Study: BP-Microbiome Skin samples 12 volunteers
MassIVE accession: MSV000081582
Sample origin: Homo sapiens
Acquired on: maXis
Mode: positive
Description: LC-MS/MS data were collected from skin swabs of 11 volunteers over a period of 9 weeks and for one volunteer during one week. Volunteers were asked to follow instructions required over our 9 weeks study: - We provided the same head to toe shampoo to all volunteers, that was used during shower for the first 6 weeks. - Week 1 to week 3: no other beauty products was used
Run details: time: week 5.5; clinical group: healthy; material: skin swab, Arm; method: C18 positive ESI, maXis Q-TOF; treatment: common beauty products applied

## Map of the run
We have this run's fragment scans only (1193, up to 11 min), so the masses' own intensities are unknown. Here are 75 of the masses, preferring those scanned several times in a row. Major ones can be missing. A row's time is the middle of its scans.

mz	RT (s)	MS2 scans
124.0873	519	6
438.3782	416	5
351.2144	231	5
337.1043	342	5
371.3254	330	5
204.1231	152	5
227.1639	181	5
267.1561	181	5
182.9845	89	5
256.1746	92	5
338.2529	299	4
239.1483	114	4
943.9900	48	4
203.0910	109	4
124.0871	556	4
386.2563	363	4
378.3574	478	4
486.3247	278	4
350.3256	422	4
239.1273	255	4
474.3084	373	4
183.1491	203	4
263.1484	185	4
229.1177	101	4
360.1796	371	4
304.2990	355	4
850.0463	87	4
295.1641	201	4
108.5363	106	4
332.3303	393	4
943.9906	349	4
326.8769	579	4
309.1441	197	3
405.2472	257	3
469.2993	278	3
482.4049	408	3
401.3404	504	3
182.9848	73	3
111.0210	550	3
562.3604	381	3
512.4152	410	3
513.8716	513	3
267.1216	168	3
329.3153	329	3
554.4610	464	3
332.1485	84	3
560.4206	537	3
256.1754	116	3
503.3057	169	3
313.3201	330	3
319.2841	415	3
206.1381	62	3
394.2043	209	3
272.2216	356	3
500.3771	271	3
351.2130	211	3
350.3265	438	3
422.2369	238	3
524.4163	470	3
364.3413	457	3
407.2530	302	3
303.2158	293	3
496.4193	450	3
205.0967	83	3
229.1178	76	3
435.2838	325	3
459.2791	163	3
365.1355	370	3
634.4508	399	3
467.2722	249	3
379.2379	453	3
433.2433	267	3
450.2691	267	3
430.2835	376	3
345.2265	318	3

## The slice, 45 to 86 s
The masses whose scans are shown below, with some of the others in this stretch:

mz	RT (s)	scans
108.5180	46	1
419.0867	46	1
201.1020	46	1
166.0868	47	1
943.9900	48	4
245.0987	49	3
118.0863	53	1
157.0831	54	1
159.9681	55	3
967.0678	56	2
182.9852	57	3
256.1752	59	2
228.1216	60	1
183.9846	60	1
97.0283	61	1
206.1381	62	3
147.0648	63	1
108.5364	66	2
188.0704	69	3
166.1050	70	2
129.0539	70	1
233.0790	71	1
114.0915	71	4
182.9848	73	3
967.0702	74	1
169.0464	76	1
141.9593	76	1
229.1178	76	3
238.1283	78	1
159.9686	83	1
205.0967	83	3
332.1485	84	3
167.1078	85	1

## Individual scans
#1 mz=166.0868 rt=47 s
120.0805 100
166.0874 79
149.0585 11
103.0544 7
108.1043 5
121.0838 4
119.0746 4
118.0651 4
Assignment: [M+H]+ of C9H11NO2, probably Phenylalanine, NC(Cc1ccccc1)C(=O)O. Class: Carboxylic acids and derivatives.
Ranked candidates for C9H11NO2 [M+H]+:
  Phenylalanine, NC(Cc1ccccc1)C(=O)O (90%)
  other (10%)
Assigned peaks:
  166.0874: C9H12NO2+ (precursor)
  149.0585: C9H9O2+ loss of NH3
  120.0805: C8H10N+ phenylalanine immonium
  118.0651: C8H8N+ loss of CH4O2
  103.0544: C8H7+ loss of CH5NO2

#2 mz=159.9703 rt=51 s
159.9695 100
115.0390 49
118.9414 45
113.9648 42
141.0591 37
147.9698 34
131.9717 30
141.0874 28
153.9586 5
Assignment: Tentative composition C4H2NO4S+. A better scan would help confirm this.

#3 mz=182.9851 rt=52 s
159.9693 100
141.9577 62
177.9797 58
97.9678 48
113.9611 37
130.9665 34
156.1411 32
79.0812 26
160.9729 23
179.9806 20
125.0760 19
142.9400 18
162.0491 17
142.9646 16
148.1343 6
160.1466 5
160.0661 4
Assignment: Likely inorganic or metal-containing ion.

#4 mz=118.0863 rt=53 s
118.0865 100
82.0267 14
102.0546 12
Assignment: Ion formula C5H12NO2+; adduct and structure open. A better scan would help confirm this.

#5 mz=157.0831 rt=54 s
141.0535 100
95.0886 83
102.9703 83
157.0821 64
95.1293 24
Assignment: Tentative composition C6H14NaO3+. Another ion of the same compound would help confirm this.

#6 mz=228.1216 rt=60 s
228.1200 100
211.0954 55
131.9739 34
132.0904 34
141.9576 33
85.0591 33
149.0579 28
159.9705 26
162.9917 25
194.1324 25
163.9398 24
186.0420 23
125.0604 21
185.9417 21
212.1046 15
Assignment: Tentative composition C9H19NNaO4+. Another ion of the same compound would help confirm this.

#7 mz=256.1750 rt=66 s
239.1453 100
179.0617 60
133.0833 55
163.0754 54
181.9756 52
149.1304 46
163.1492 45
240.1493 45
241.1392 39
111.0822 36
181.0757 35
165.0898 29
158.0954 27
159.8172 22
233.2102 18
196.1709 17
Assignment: Ion formula C10H26NO6+; adduct and structure open. A better scan would help confirm this. Some main peaks are unassigned, so the spectrum may be mixed.

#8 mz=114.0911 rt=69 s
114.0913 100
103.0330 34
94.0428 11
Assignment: Tentative composition C6H12NO+. A better scan would help confirm this.

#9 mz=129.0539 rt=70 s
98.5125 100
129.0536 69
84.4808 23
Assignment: Tentative composition C6H9O3+. A better scan would help confirm this.

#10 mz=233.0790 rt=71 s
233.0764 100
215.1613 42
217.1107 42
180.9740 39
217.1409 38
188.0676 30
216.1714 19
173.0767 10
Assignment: Ion formula C11H14NaO4+; adduct and structure open. Another ion of the same compound would help confirm this. Some main peaks are unassigned, so the spectrum may be mixed.

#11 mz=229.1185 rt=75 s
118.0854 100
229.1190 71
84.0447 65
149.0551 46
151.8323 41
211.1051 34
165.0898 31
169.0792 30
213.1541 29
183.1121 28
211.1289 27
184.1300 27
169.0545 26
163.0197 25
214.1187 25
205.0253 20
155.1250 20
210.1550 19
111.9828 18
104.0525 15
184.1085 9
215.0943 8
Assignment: Tentative composition C10H17N2O4+.

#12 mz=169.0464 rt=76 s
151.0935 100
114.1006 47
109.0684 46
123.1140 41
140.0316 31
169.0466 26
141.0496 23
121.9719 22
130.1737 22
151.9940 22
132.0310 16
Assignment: Ion formula C6H10NaO4+; adduct and structure open. Another ion of the same compound would help confirm this. Some main peaks are unassigned, so the spectrum may be mixed.

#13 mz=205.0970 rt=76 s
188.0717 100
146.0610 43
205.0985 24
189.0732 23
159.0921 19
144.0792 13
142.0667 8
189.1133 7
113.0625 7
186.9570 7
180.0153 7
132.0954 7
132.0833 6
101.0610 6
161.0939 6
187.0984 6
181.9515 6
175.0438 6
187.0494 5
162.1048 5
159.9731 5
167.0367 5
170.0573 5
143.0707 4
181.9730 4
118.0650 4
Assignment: [M+H]+ of C11H12N2O2, probably Tryptophan, NC(Cc1c[nH]c2ccccc12)C(=O)O. Class: Indoles and derivatives. A better scan would help confirm this.
Ranked candidates for C11H12N2O2 [M+H]+:
  Tryptophan, NC(Cc1c[nH]c2ccccc12)C(=O)O (72%)
  other (28%)
Assigned peaks:
  205.0985: C11H13N2O2+ (precursor)
  188.0717: C11H10NO2+ loss of NH3
  159.0921: C10H11N2+ tryptophan immonium
  146.0610: C9H8NO+ loss of C2H5NO
  144.0792: C10H10N+ loss of CH3NO2
  118.0650: C8H8N+ from *c1c[nH]c2ccccc12
  101.0610: C5H9O2+

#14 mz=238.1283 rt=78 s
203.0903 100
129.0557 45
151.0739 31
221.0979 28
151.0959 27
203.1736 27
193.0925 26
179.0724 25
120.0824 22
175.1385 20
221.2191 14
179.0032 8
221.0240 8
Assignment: Neutral losses: H2O + NH3 to 203.0903. Tentative formulas, best first: C9H20NO6+, score 0.64. Under C9H20NO6+: fragments: 203.0903 C9H15O5+, 151.0959 C6H15O4+, 129.0557 C6H9O3+. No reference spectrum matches.

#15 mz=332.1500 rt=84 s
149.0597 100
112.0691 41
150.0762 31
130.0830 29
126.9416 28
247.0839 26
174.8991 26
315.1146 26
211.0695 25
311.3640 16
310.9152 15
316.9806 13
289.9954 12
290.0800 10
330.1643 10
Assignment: Ion formula C18H22NO5+; adduct and structure open. A better scan would help confirm this. Some main peaks are unassigned, so the spectrum may be mixed.

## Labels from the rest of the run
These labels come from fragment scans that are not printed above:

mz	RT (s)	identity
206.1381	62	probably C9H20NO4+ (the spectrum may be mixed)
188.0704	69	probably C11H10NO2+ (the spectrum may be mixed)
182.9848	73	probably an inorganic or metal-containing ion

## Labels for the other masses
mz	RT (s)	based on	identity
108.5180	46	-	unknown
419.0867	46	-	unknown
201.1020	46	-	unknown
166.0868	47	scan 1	likely Phenylalanine, C9H11NO2 [M+H]+
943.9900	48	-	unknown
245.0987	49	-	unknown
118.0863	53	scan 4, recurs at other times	probably C5H12NO2+ (perhaps background, or a peak's tail)
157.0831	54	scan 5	tentatively C6H14NaO3+
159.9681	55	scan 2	tentatively C4H2NO4S+
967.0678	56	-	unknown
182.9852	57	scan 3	probably an inorganic or metal-containing ion
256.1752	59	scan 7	probably C10H26NO6+ (the spectrum may be mixed)
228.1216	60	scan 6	tentatively C9H19NNaO4+
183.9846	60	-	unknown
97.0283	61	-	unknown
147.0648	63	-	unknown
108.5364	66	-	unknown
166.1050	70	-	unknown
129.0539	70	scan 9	tentatively C6H9O3+
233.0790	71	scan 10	probably C11H14NaO4+ (the spectrum may be mixed)
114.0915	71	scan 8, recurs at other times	tentatively C6H12NO+ (perhaps background, or a peak's tail)
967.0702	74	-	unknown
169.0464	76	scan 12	probably C6H10NaO4+ (the spectrum may be mixed)
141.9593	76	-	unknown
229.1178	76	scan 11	tentatively C10H17N2O4+
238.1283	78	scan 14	unknown
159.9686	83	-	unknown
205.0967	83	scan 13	likely Tryptophan, C11H12N2O2 [M+H]+
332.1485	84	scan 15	probably C18H22NO5+ (the spectrum may be mixed)
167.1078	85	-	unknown